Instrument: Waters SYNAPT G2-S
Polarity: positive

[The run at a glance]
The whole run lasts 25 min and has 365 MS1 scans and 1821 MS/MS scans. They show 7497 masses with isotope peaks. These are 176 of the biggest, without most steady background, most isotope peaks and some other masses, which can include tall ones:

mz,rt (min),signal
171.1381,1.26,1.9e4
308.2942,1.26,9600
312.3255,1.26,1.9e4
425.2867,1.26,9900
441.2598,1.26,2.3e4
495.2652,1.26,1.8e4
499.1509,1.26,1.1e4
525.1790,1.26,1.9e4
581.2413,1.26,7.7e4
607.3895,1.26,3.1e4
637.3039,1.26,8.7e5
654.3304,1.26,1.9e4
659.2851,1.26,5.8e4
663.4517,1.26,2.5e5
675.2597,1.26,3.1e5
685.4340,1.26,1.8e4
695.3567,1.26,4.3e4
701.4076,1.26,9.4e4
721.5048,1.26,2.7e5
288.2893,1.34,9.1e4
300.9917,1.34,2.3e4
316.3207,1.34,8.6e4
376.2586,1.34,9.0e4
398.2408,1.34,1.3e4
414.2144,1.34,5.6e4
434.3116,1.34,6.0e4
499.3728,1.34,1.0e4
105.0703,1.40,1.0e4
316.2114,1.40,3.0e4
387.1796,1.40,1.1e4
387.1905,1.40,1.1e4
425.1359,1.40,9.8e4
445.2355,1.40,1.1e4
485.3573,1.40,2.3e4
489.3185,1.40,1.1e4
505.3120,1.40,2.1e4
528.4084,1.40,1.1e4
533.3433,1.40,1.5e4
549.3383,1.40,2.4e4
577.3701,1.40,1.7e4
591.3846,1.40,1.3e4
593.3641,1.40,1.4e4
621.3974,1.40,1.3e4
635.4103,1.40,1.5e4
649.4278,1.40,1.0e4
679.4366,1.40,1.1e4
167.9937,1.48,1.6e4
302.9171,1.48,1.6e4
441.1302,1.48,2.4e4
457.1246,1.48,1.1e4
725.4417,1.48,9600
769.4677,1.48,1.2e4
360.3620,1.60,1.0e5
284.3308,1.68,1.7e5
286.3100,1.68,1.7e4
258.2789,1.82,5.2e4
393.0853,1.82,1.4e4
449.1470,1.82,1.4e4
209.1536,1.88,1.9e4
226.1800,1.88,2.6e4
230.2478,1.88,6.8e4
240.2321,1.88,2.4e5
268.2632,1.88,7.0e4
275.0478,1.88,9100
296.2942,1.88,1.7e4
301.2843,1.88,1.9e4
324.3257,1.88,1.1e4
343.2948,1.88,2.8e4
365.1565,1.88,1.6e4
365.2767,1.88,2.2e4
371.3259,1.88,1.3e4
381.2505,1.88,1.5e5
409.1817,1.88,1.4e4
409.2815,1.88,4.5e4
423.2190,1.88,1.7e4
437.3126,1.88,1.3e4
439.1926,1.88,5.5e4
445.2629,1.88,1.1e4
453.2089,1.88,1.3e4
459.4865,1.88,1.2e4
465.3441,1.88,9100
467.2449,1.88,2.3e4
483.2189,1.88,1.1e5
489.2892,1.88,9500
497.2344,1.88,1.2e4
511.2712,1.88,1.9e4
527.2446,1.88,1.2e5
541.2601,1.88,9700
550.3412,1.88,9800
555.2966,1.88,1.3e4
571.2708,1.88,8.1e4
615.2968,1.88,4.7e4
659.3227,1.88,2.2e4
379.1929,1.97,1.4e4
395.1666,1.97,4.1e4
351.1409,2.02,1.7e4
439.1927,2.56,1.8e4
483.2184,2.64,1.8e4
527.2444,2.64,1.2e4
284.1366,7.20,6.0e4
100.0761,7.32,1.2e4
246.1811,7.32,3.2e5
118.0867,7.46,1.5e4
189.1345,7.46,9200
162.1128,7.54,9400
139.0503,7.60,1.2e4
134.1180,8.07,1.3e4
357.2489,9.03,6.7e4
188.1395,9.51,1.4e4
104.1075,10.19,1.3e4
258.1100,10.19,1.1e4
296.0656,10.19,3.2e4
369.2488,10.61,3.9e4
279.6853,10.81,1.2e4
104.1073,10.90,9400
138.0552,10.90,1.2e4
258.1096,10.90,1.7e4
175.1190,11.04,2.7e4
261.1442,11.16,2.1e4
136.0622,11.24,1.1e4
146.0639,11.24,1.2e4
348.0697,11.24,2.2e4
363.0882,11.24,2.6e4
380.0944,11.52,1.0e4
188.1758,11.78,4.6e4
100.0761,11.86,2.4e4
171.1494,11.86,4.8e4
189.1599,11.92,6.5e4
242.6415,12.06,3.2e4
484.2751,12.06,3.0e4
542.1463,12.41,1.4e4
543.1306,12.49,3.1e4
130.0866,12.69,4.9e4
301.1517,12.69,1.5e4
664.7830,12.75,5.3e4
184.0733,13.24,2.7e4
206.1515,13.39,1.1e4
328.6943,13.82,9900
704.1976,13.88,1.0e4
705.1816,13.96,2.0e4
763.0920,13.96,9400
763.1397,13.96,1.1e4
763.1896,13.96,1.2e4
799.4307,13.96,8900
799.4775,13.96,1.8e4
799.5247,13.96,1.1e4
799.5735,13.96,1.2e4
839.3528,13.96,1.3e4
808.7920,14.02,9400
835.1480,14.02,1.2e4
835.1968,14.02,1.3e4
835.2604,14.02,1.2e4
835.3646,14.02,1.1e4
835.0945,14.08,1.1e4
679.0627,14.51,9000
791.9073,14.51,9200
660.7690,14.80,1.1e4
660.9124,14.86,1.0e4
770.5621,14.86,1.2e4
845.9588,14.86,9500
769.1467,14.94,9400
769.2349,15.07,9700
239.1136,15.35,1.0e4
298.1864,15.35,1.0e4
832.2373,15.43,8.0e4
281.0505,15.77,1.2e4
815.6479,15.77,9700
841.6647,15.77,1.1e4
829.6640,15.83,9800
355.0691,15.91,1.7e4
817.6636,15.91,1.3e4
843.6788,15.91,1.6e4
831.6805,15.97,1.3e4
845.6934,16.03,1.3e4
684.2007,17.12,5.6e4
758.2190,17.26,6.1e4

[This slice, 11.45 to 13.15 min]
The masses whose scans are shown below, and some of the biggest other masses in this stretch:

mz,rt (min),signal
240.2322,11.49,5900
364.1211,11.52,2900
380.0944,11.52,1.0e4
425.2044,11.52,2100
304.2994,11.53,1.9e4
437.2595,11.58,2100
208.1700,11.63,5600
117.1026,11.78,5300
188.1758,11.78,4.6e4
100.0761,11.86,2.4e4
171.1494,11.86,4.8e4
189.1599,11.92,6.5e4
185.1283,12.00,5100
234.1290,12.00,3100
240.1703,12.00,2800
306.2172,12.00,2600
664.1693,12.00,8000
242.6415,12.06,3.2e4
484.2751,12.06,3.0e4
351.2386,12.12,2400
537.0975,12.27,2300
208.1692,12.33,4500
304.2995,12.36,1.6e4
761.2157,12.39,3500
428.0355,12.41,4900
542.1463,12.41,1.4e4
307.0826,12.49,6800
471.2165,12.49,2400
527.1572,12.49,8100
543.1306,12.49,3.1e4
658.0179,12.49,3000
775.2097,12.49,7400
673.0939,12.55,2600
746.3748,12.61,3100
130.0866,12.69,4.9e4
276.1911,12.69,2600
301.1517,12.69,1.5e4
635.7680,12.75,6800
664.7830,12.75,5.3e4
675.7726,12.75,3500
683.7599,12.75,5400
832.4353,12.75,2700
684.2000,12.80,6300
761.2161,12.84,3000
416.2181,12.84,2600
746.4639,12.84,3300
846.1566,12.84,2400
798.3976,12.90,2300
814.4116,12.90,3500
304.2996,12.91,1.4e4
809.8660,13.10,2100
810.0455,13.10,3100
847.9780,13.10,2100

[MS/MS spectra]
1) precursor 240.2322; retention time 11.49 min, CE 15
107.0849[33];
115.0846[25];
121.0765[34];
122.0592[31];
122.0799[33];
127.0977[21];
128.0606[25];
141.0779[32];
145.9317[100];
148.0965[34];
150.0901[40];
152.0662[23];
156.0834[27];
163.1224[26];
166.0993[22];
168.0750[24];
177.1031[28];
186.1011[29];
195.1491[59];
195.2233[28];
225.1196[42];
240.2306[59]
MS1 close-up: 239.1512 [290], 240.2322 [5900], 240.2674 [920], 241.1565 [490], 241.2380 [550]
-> Unknown.

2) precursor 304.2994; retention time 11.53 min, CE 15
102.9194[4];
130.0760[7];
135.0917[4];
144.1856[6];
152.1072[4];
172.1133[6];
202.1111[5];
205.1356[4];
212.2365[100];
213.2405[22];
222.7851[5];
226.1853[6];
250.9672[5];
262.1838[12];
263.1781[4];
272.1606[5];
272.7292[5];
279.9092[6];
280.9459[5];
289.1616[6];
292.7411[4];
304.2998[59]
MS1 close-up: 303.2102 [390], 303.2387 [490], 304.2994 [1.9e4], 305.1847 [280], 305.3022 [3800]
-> [M]+ of C21H38N; a weak lead is Benzododecinium, CCCCCCCCCCCC[N+](C)(C)Cc1ccccc1 or something close to it.
Structure candidates for C21H38N [M]+, most likely first:
- Benzododecinium, CCCCCCCCCCCC[N+](C)(C)Cc1ccccc1 (0.34)
- something else (0.66)
Assigned peaks:
- m/z 304.2998 C21H38N+ (precursor)
- m/z 212.2365 C14H30N+ (loss of C7H8)

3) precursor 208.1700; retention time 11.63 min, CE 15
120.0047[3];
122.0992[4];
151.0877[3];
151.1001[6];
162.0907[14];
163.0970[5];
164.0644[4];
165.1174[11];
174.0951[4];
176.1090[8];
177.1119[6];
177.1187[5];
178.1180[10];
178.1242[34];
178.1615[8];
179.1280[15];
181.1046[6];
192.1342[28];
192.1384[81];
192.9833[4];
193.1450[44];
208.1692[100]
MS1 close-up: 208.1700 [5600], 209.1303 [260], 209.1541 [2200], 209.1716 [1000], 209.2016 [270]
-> Tentative composition C13H22NO+. This scan alone may not settle the call.

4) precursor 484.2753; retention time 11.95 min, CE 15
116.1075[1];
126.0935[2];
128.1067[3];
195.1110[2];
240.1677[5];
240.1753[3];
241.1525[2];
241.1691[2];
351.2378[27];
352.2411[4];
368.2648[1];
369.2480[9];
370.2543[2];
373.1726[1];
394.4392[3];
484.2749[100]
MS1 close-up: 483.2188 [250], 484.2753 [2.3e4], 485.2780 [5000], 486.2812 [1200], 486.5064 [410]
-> Small ions: 128.1067 C7H14NO+, 116.1075 C6H14NO+.

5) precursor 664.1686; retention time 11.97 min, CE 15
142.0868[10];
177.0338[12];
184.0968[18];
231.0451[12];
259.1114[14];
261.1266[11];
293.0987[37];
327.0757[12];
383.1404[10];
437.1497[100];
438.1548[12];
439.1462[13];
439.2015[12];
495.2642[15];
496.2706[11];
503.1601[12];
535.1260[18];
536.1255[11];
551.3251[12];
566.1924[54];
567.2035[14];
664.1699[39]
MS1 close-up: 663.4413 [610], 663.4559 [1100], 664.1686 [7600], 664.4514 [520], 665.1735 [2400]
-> Losses from the precursor: H3PO4 to 566.1924. Small ions: 142.0868 C7H12NO2+.

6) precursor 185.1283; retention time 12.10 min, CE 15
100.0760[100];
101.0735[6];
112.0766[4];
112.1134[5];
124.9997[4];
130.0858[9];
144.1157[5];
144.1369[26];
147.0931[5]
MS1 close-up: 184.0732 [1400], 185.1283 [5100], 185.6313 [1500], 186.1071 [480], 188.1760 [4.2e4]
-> Reads as multiply charged ion. Another ion of the same compound would help confirm this.

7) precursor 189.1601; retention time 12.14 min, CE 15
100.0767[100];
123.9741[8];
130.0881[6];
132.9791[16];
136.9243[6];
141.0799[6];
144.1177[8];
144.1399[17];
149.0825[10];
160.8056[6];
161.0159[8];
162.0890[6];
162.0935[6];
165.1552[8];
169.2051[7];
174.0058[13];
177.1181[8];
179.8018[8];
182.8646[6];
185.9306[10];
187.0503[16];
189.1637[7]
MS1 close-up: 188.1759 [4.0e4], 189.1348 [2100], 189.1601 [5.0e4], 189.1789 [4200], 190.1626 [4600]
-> Losses from the precursor: CH3NO to 144.1399.

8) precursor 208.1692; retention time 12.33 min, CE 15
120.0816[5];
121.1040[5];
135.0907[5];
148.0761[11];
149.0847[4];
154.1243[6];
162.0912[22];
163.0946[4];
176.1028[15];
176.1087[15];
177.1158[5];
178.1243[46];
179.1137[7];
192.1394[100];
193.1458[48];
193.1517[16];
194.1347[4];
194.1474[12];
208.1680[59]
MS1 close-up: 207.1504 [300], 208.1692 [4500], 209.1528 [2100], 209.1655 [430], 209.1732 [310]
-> Tentative composition C13H22NO+. This scan alone may not settle the call.
Assigned peaks:
- m/z 208.1680 C13H22NO+ (precursor)
- m/z 192.1394 C12H18NO+ (loss of CH4)
- m/z 120.0816 C8H10N+ (loss of C5H12O)

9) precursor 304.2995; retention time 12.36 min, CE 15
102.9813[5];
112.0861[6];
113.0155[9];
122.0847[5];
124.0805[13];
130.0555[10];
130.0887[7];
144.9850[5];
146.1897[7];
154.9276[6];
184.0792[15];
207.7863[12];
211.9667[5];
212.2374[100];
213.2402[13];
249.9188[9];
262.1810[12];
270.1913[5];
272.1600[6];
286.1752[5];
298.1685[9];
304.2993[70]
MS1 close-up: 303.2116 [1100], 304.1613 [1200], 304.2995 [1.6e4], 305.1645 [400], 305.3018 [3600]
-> [M]+ of C21H38N; a weak lead is Benzododecinium, CCCCCCCCCCCC[N+](C)(C)Cc1ccccc1 or something close to it. Class: Benzene and substituted derivatives.
Structure candidates for C21H38N [M]+, most likely first:
- Benzododecinium, CCCCCCCCCCCC[N+](C)(C)Cc1ccccc1 (0.34)
- something else (0.66)
Assigned peaks:
- m/z 304.2993 C21H38N+ (precursor)
- m/z 212.2374 C14H30N+ (loss of C7H8)

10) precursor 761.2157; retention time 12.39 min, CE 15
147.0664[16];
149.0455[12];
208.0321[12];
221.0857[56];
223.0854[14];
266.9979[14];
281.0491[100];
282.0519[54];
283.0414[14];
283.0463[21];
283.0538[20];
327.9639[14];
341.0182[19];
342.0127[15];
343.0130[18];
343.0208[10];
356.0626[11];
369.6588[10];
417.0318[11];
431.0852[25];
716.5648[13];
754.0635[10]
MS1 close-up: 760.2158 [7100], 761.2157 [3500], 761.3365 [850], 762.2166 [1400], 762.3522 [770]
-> Reads as siloxane background ion. The spectrum may be mixed.

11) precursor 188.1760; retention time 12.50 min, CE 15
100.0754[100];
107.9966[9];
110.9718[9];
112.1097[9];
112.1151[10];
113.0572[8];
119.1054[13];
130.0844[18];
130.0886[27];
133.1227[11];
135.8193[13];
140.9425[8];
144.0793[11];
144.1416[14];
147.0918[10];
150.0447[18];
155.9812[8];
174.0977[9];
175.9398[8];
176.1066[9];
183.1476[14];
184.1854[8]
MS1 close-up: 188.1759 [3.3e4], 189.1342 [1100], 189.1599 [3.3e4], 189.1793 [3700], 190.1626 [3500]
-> Small ions: 133.1227 C7H17O2+, 100.0754 C5H10NO+.

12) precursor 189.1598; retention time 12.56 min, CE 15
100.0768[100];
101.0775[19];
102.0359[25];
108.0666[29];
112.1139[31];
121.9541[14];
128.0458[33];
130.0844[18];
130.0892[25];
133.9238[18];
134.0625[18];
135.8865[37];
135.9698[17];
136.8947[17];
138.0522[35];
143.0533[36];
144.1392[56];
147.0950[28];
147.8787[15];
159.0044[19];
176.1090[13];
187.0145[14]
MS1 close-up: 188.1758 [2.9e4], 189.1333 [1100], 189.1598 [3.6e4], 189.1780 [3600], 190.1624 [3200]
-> Losses from the precursor: CH3NO to 144.1392.

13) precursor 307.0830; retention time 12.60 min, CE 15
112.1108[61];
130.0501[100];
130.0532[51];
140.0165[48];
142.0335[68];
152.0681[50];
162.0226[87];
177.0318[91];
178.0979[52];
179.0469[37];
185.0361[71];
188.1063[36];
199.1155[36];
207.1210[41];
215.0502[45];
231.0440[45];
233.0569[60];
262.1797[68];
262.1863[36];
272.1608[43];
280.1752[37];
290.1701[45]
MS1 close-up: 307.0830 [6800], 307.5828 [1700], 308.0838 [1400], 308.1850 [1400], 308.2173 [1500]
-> No annotation.

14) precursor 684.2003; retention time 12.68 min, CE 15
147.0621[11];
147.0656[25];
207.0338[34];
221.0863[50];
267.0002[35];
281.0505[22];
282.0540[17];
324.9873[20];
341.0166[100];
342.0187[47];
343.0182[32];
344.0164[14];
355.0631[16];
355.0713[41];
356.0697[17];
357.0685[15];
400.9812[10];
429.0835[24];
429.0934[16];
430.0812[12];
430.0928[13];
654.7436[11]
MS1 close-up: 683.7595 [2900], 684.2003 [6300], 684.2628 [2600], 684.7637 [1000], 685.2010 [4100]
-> Small ions: 147.0656 C6H11O4+. The spectrum may be mixed.

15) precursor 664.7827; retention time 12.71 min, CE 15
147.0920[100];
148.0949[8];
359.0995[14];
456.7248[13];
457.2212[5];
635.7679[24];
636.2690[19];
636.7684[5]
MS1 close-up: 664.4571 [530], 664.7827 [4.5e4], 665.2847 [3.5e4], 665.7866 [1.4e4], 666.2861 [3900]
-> Reads as multiply charged ion. Another ion of the same compound would help confirm this. The spectrum may be mixed.

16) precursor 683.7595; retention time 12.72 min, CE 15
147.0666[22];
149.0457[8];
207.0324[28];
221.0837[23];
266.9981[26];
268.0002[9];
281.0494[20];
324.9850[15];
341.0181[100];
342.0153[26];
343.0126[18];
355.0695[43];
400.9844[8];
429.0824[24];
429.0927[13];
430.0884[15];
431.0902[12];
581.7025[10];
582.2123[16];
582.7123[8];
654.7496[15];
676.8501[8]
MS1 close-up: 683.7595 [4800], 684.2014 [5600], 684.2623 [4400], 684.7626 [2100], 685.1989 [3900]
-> Small ions: 149.0457 C6H5N4O+, 147.0666 C7H7N4+. The spectrum may be mixed.

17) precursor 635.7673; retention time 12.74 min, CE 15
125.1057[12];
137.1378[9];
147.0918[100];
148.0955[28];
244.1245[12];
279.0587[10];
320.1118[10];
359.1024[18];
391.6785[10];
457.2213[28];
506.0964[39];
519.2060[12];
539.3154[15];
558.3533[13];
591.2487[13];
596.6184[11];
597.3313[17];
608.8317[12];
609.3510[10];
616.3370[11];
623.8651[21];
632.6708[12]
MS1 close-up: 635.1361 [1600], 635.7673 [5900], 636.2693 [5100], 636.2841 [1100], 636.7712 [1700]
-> Reads as multiply charged ion. Another ion of the same compound would help confirm this. The spectrum may be mixed.

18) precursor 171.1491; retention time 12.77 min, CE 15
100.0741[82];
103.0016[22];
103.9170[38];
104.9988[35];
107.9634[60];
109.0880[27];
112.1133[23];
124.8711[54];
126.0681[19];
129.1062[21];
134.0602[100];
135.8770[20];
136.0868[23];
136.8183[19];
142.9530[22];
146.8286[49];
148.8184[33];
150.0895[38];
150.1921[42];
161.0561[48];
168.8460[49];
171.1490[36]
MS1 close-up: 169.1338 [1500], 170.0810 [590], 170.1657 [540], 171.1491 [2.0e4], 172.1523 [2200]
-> No annotation.

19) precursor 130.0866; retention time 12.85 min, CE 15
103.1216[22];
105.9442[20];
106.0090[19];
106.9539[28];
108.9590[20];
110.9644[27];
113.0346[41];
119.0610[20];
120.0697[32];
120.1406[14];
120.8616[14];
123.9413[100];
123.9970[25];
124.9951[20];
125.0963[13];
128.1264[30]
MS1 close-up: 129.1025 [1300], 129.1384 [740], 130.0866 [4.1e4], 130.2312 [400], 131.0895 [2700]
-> No annotation.

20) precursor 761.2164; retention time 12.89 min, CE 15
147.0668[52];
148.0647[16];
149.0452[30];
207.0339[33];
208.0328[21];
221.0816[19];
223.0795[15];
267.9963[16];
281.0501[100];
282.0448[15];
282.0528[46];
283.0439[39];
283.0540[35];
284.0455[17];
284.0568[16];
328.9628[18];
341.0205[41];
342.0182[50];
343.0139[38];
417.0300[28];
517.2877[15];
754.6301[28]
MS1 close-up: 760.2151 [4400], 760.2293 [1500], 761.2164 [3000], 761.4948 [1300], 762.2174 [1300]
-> Reads as siloxane background ion. This scan alone may not settle the call. The spectrum may be mixed.

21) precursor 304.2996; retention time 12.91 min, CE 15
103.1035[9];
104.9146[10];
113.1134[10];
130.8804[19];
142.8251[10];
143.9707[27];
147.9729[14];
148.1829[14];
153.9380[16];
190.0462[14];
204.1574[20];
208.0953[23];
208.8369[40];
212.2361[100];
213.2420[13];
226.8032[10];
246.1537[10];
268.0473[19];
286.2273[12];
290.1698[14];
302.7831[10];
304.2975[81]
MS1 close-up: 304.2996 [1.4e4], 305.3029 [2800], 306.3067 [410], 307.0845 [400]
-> Tentative composition C21H38N+. Some main peaks are unassigned, so the spectrum may be mixed.

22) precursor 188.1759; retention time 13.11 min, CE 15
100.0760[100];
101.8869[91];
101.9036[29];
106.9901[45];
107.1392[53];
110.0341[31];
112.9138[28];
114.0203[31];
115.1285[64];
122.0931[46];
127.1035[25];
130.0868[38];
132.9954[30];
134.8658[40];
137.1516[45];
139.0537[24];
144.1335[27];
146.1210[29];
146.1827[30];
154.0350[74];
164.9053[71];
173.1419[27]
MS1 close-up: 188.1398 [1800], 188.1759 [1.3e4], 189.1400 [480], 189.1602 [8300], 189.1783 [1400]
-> Small ions: 100.0760 C5H10NO+.

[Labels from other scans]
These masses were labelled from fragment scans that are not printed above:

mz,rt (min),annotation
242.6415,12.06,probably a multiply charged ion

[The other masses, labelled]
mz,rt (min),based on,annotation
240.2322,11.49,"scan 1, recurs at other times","unknown (perhaps background, or a peak's tail)"
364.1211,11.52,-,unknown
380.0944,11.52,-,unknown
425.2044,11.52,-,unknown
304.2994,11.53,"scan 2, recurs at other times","tentatively Benzododecinium or an isomer, C21H38N [M]+, usually a lab contaminant (perhaps background, or a peak's tail)"
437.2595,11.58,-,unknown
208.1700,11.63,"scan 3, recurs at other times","tentatively C13H22NO+ (perhaps background, or a peak's tail)"
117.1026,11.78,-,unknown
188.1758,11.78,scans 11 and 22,unknown
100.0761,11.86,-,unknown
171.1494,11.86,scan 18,unknown
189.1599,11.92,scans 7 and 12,unknown
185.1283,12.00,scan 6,probably a multiply charged ion
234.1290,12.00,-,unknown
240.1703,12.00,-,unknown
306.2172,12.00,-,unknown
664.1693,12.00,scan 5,unknown
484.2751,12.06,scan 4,unknown
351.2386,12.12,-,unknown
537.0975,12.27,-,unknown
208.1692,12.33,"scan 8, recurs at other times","tentatively C13H22NO+ (perhaps background, or a peak's tail)"
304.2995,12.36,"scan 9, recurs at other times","tentatively Benzododecinium or an isomer, C21H38N [M]+, usually a lab contaminant (perhaps background, or a peak's tail)"
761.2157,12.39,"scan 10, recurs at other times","probably a siloxane background ion (perhaps background, or a peak's tail)"
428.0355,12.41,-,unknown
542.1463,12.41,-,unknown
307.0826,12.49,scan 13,unknown
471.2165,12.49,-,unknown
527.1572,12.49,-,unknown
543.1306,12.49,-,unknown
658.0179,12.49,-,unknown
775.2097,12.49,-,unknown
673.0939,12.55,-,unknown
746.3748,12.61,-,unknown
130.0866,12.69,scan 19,unknown
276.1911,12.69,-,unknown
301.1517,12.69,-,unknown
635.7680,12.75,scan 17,probably a multiply charged ion
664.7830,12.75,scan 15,probably a multiply charged ion
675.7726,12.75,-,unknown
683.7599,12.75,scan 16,unknown
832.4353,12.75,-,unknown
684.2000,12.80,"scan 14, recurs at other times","unknown (perhaps background, or a peak's tail)"
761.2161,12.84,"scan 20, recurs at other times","probably a siloxane background ion (perhaps background, or a peak's tail)"
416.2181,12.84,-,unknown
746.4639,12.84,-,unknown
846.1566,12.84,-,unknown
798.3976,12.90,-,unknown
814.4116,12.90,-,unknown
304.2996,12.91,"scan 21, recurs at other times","tentatively C21H38N+ (the spectrum may be mixed) (perhaps background, or a peak's tail)"
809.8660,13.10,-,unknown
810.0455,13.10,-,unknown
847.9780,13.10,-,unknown